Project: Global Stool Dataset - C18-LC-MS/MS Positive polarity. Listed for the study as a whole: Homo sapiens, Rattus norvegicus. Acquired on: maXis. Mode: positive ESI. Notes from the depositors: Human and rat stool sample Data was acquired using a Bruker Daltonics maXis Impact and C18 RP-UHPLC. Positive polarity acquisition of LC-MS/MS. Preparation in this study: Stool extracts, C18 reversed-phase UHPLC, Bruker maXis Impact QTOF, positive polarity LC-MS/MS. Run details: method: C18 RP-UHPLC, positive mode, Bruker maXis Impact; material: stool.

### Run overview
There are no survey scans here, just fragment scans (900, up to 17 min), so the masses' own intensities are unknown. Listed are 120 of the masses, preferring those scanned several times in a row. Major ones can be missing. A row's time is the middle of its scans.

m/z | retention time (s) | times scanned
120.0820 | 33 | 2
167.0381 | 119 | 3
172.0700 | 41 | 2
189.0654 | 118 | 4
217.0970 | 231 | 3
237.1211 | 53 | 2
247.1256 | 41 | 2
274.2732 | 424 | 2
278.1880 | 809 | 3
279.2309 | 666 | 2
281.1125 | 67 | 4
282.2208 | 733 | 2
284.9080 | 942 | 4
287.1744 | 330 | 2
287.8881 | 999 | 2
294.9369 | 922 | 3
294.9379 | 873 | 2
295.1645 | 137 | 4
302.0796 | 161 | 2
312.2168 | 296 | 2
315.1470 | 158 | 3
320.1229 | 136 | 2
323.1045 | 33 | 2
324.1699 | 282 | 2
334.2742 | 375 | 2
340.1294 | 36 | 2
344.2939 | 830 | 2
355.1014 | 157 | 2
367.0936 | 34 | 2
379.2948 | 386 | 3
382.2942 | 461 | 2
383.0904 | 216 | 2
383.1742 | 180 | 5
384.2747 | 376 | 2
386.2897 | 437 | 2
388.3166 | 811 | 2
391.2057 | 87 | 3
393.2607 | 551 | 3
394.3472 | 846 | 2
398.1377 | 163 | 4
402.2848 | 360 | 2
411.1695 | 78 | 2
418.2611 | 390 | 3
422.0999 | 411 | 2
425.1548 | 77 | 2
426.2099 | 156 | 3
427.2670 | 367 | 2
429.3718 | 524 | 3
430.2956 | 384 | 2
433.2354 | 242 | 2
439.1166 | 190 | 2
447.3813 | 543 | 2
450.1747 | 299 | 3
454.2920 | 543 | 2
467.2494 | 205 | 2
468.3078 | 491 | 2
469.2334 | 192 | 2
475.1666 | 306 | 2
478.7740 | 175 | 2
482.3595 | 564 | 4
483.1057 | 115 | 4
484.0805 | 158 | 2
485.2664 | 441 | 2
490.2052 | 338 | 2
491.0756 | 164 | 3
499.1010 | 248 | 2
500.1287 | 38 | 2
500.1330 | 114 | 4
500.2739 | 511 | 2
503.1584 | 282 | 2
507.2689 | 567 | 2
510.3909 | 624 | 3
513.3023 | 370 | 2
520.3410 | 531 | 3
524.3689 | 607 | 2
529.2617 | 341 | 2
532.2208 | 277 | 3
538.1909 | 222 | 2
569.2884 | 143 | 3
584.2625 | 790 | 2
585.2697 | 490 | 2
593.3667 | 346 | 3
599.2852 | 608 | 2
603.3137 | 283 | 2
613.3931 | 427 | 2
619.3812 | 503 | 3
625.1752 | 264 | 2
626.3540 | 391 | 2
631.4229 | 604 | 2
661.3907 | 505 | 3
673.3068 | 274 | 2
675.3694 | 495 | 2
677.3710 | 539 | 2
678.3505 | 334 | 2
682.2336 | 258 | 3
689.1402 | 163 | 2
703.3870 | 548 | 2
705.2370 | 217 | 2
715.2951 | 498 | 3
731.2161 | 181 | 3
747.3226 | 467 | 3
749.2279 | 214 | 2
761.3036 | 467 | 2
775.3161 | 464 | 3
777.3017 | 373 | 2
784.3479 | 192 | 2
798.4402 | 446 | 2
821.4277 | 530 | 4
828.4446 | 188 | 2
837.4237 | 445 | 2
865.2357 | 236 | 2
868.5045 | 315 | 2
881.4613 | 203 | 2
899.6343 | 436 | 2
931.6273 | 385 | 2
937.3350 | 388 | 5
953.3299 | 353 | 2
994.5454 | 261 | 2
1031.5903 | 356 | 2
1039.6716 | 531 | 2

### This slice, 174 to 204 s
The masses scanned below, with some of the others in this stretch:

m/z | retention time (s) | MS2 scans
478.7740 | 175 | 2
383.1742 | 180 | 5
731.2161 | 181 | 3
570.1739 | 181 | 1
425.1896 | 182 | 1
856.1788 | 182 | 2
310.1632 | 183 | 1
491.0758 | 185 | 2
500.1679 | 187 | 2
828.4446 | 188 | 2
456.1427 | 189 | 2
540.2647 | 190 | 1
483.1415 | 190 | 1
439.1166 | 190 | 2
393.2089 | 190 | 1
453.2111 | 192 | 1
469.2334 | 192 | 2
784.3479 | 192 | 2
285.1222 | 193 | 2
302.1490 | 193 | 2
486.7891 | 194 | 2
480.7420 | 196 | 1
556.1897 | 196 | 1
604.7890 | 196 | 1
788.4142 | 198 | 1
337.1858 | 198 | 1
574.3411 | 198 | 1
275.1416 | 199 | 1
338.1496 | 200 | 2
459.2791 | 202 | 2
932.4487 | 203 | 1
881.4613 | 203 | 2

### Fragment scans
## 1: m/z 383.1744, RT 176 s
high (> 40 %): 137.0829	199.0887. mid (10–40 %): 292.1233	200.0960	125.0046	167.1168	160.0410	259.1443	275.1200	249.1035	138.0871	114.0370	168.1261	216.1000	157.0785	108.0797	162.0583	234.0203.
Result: Ion formula probably C17H27N4O4S+. A better scan would help confirm this. Confidence 0.72.
Peak assignments:
- 108.0797 C7H10N+
- 114.0370 C5H8NS+
- 125.0046 C6H5OS+
- 137.0829 C8H11NO+•
- 157.0785 C7H13N2S+
- 162.0583 C6H12NO2S+
- 167.1168 C9H15N2O+
- 199.0887 C9H15N2OS+
- 249.1035 C13H17N2OS+
- 259.1443 C15H19N2O2+
- 275.1200 C15H19N2OS+
- 292.1233 C15H20N2O2S+•

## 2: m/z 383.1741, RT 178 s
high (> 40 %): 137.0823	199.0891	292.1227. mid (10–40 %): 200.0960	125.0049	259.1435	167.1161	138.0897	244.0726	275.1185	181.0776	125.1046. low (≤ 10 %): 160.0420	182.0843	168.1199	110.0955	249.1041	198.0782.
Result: Ion C17H27N4O4S+, likely [M+H]+ of C17H26N4O4S; structure open. Confidence 0.70.
Peak assignments:
- 110.0955 C7H12N+
- 125.0049 C6H5OS+
- 137.0823 C6H9N4+
- 138.0897 C6H10N4+•
- 160.0420 C6H10NO2S+
- 182.0843 C6H16NO3S+
- 198.0782 C6H16NO4S+
- 199.0891 C9H15N2OS+
- 249.1041 C13H17N2OS+
- 259.1435 C15H19N2O2+
- 292.1227 C15H20N2O2S+•

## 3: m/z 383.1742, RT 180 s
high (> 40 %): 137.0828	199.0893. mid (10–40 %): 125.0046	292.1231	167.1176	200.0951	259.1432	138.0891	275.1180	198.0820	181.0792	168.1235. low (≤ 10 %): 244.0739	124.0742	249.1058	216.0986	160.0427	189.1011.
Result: Ion C17H27N4O4S+, likely [M+H]+ of C17H26N4O4S; structure open. Confidence 0.71.
Peak assignments:
- 125.0046 C6H5OS+
- 137.0828 C8H11NO+•
- 160.0427 C6H10NO2S+
- 167.1176 C9H15N2O+
- 181.0792 C9H13N2S+
- 189.1011 C11H13N2O+
- 198.0820 C9H14N2OS+•
- 199.0893 C9H15N2OS+
- 244.0739 C9H14N3O3S+
- 249.1058 C13H17N2OS+
- 259.1432 C15H19N2O2+
- 292.1231 C15H20N2O2S+•

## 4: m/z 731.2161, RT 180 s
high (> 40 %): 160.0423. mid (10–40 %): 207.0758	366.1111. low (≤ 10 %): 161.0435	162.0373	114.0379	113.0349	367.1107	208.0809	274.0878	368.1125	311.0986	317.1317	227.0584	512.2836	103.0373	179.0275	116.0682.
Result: Composition C32H39N6O10S2+; not identified further. Confidence 0.99.
Peak assignments:
- 113.0349 C4H5N2O2+
- 160.0423 C6H10NO2S+
- 162.0373 C9H8NS+
- 207.0758 C10H11N2O3+

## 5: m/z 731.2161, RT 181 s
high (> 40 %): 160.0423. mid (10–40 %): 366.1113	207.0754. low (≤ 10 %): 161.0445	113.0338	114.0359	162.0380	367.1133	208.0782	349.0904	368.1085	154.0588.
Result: Composition C32H39N6O10S2+; not identified further. Confidence 0.99. Likely class: Peptidomimetics.
Peak assignments:
- 113.0338 C4H5N2O2+
- 114.0359 C5H8NS+
- 160.0423 C6H10NO2S+
- 207.0754 C10H11N2O3+

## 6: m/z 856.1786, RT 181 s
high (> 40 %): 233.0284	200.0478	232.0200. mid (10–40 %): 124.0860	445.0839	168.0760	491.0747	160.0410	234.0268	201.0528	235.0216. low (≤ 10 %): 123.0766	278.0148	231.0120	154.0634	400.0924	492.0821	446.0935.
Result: Fragments with one fitting formula: 168.0760 C7H10N3O2+, 124.0860 C6H10N3+. Formula: undetermined. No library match.

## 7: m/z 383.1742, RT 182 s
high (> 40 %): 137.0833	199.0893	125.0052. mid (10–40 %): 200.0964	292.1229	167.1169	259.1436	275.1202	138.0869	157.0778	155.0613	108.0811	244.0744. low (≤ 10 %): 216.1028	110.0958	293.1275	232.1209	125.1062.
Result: Ion C17H27N4O4S+, likely [M+H]+ of C17H26N4O4S; structure open. Confidence 0.70.
Peak assignments:
- 108.0811 C7H10N+
- 110.0958 C7H12N+
- 125.0052 C6H5OS+
- 125.1062 C7H13N2+
- 137.0833 C8H11NO+•
- 157.0778 C7H13N2S+
- 167.1169 C9H15N2O+
- 199.0893 C9H15N2OS+
- 244.0744 C9H14N3O3S+
- 259.1436 C15H19N2O2+
- 275.1202 C15H19N2OS+
- 292.1229 C15H20N2O2S+•

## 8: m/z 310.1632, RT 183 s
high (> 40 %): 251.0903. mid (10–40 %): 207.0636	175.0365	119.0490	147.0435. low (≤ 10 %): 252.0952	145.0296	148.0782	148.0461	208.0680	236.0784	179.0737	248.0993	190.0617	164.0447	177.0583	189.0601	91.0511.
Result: Composition C16H24NO5+; not identified further. A better scan would help confirm this. Confidence 0.96.
Peak assignments:
- 119.0490 C8H7O+
- 147.0435 C9H7O2+
- 207.0636 C11H11O4+
- 251.0903 C13H15O5+

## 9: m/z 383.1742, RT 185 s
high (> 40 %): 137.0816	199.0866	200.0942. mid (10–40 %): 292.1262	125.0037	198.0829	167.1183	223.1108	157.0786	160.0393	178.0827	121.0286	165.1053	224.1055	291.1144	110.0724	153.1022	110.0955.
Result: Ion formula probably C17H27N4O4S+. A better scan would help confirm this. Confidence 0.73.
Peak assignments:
- 110.0955 C7H12N+
- 121.0286 C7H5O2+
- 125.0037 C4H3N3S+•
- 137.0816 C6H9N4+
- 153.1022 C8H13N2O+
- 157.0786 C7H13N2S+
- 160.0393 C9H6NO2+
- 165.1053 C6H17N2OS+
- 167.1183 C9H15N2O+
- 199.0866 C12H11N2O+
- 200.0942 C12H12N2O+•
- 291.1144 C15H19N2O2S+

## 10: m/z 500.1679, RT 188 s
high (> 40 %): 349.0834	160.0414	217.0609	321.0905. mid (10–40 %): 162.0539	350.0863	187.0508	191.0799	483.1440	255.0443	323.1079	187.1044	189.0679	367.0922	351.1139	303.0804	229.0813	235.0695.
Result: Tentative formulas, best first: C21H30N3O9S+, score 0.49. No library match.

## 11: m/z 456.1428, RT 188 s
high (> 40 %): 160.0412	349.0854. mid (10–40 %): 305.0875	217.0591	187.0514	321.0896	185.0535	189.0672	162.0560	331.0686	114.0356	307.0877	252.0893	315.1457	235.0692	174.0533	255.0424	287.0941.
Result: Ion formula probably C19H26N3O8S+. Confidence 0.65.
Peak assignments:
- 160.0412 C6H10NO2S+
- 217.0591 C11H9N2O3+
- 235.0692 C11H11N2O4+
- 252.0893 C9H18NO5S+
- 255.0424 C10H11N2O4S+
- 287.0941 C13H19O5S+
- 307.0877 C18H15N2OS+
- 315.1457 C18H21NO4+•
- 321.0896 C15H17N2O4S+
- 331.0686 C16H13NO7+•
- 349.0854 C16H17N2O5S+

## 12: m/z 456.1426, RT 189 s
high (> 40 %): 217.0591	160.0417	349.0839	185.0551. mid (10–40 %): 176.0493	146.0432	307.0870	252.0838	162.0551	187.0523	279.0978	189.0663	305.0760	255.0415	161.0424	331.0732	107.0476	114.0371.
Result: Ion formula probably C19H26N3O8S+. Confidence 0.65.
Peak assignments:
- 107.0476 C5H5N3+•
- 114.0371 C5H8NS+
- 160.0417 C6H10NO2S+
- 162.0551 C9H8NO2+
- 185.0551 C7H9N2O4+
- 187.0523 C7H11N2O2S+
- 217.0591 C11H9N2O3+
- 252.0838 C16H14NS+
- 255.0415 C10H11N2O4S+
- 279.0978 C13H15N2O5+
- 305.0760 C14H13N2O6+
- 307.0870 C15H17NO4S+•
- 331.0732 C16H15N2O4S+
- 349.0839 C16H17N2O5S+

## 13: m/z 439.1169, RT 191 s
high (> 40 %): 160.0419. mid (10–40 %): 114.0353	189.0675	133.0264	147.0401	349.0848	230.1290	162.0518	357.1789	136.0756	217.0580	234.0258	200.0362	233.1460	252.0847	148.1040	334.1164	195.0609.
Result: Fragments with one fitting formula: 136.0756 C8H10NO+. Possible markers: 136.0756 (tyrosine immonium). Formula: undetermined. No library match.

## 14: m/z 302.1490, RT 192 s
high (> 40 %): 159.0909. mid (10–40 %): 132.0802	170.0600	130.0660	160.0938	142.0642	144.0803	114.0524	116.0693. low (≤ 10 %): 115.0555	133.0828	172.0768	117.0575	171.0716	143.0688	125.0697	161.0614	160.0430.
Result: [M+H]+ of C16H19N3O3; probably trp-pro, NC(Cc1c[nH]c2ccccc12)C(=O)N1CCCC1C(=O)O or a near isomer. Confidence 0.83. Likely class: Carboxylic acids and derivatives.
Peak assignments:
- 116.0693 C5H10NO2+
- 132.0802 C9H10N+
- 142.0642 C10H8N+
- 144.0803 C10H10N+
- 159.0909 C10H11N2+
- 170.0600 C11H8NO+

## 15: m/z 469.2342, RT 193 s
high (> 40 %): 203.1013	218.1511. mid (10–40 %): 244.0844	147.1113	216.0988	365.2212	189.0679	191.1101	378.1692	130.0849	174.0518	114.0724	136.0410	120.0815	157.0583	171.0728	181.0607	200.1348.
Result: Precursor loses C3H9NO2 to 378.1692. Formula: undetermined. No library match.

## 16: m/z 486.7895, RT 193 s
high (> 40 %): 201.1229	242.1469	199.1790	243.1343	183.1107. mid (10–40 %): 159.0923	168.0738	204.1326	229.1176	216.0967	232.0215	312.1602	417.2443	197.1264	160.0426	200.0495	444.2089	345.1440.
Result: Formula: undetermined. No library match.

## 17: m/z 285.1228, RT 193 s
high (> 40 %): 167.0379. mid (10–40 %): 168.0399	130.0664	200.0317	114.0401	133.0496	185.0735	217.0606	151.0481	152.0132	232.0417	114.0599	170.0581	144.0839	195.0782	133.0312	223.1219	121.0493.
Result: Appears at about the same time as scan 14, and together they fit one molecule, C16H19N3O3, as [M+H]+ there and [M+H-NH3]+ here. The ion is then C16H17N2O3+.

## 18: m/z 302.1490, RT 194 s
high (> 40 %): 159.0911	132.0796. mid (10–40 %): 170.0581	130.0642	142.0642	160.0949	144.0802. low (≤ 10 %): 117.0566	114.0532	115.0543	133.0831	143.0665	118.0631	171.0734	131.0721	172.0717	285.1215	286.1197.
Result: Composition C16H20N3O3+; not identified further. Confidence 1.00. Likely class: Carboxylic acids and derivatives.
Peak assignments:
- 115.0543 C9H7+
- 130.0642 C9H8N+
- 132.0796 C9H10N+
- 142.0642 C10H8N+
- 144.0802 C10H10N+
- 159.0911 C10H11N2+

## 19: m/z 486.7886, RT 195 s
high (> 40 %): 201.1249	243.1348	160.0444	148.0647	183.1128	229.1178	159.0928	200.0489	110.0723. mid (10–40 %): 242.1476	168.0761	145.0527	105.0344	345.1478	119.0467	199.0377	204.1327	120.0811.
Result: Fragments with one fitting formula: 168.0761 C7H10N3O2+, 120.0811 C8H10N+. Possible markers: 120.0811 (phenylalanine immonium). Formula: undetermined. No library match.

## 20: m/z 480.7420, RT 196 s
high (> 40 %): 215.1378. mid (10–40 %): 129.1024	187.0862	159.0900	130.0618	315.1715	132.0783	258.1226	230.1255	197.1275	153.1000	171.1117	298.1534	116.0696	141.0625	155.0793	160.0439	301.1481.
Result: Fragments with one fitting formula: 129.1024 C6H13N2O+, 116.0696 C5H10NO2+. Formula: undetermined. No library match.

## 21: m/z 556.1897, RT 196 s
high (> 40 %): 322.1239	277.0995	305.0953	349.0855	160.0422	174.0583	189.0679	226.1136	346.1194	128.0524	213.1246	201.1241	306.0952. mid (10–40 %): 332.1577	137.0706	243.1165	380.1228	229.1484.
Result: Fragments with one fitting formula: 137.0706 C7H9N2O+. Formula: undetermined. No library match.

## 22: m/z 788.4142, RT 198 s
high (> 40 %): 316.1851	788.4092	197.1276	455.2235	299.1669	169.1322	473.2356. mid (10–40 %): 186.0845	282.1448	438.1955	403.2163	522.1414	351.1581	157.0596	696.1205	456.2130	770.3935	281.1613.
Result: Fragments with one fitting formula: 157.0596 C6H9N2O3+. Formula: undetermined. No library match.

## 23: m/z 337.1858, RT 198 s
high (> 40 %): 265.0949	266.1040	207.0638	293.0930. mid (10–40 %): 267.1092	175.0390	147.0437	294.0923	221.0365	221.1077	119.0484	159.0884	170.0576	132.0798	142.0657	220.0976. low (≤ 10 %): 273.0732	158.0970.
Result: Ion formula probably C16H25N4O4+. A better scan would help confirm this.

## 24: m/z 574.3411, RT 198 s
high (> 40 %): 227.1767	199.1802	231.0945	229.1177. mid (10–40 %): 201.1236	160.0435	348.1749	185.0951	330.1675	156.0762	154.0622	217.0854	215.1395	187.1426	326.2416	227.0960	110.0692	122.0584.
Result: Ion C26H48N5O9+, likely [M+H]+ of C26H47N5O9; structure open. A better scan would help confirm this. Confidence 0.79.
Peak assignments:
- 122.0584 C5H6N4+•
- 154.0622 C8H10O3+•
- 156.0762 C6H10N3O2+
- 185.0951 C13H13O+
- 187.1426 C9H19N2O2+
- 199.1802 C11H23N2O+
- 201.1236 C9H17N2O3+
- 217.0854 C13H13O3+
- 229.1177 C10H17N2O4+
- 231.0945 C7H13N5O4+•
- 326.2416 C17H32N3O3+
- 330.1675 C16H26O7+•
- 348.1749 C14H26N3O7+

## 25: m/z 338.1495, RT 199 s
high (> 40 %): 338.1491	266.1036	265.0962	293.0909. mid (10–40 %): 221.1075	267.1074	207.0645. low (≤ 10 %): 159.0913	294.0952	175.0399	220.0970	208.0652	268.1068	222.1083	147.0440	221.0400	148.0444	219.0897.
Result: Tentative: Zolpidem carboxylic acid (C19H19N3O3, [M+H]+), Cc1ccc2nc(-c3ccc(C(=O)O)cc3)c(CC(=O)N(C)C)n2c1, or a close isomer. (Organoheterocyclic compounds > Azoles).
Peak assignments:
- 219.0897 C15H11N2+
- 220.0970 C12H14NO3+
- 221.1075 C15H13N2+
- 265.0962 C16H13N2O2+
- 266.1036 C16H14N2O2+•
- 293.0909 C17H13N2O3+
- 338.1491 C19H20N3O3+ (precursor)

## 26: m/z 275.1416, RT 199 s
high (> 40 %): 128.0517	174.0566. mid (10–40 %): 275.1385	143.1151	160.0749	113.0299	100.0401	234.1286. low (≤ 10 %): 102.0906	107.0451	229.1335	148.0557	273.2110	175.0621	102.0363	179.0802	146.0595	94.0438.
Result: Formula: undetermined. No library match.

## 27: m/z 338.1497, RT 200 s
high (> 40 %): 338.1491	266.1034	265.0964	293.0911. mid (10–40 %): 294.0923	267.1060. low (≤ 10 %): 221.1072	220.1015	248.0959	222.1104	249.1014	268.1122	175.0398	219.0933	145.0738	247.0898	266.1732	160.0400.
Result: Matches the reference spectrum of Zolpidem carboxylic acid. Formula C19H19N3O3, ion [M+H]+, structure Cc1ccc2nc(-c3ccc(C(=O)O)cc3)c(CC(=O)N(C)C)n2c1. A positional isomer or stereoisomer could give the same spectrum.
Peak assignments:
- 221.1072 C15H13N2+
- 249.1014 C16H13N2O+
- 265.0964 C16H13N2O2+ from *Cc1c(-c2ccc(C(=O)O)cc2)nc2ccc(C)cn12
- 266.1034 C16H14N2O2+•
- 293.0911 C17H13N2O3+
- 338.1491 C19H20N3O3+ (precursor)

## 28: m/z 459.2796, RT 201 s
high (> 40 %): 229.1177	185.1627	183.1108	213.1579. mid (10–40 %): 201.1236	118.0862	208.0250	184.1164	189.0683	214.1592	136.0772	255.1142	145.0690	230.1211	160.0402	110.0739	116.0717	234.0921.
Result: Fragments with one fitting formula: 118.0862 C5H12NO2+. Formula: undetermined. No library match.

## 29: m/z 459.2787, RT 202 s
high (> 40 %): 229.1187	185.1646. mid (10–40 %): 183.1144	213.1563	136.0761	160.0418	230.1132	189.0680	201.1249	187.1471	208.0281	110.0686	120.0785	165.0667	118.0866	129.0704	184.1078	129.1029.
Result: Fragments with one fitting formula: 118.0866 C5H12NO2+. Formula: undetermined. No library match.

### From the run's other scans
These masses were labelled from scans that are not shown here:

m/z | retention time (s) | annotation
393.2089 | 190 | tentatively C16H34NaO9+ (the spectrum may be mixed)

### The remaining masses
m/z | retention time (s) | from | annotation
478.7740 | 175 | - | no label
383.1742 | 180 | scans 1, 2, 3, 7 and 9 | probably C17H26N4O4S [M+H]+
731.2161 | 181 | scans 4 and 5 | C32H39N6O10S2+
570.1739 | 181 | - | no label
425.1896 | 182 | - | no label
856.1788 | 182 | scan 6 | no label
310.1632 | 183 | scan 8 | probably C16H24NO5+
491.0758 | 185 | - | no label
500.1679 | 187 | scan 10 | no label
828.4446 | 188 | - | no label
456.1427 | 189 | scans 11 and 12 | tentatively C19H26N3O8S+
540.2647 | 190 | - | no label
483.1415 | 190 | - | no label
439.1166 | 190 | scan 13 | no label
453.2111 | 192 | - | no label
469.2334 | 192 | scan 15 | no label
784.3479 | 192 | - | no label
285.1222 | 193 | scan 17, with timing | probably [M+H-NH3]+ of the molecule that gives 302.1490 (likely trp-pro or an isomer)
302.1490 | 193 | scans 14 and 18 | likely trp-pro or an isomer, C16H19N3O3 [M+H]+
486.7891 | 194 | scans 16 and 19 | no label
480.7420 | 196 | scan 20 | no label
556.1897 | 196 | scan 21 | no label
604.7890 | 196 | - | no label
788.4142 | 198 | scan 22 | no label
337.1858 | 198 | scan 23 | tentatively C16H25N4O4+
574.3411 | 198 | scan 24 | probably C26H47N5O9 [M+H]+
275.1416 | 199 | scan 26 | no label
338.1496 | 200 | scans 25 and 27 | putatively Zolpidem carboxylic acid, C19H19N3O3 [M+H]+
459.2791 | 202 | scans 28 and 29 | no label
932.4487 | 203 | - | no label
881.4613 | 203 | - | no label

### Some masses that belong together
- At 193 s, 2 masses probably come from one molecule, likely trp-pro or an isomer (C16H19N3O3): 302.1490 [M+H]+ and 285.1222 [M+H-NH3]+.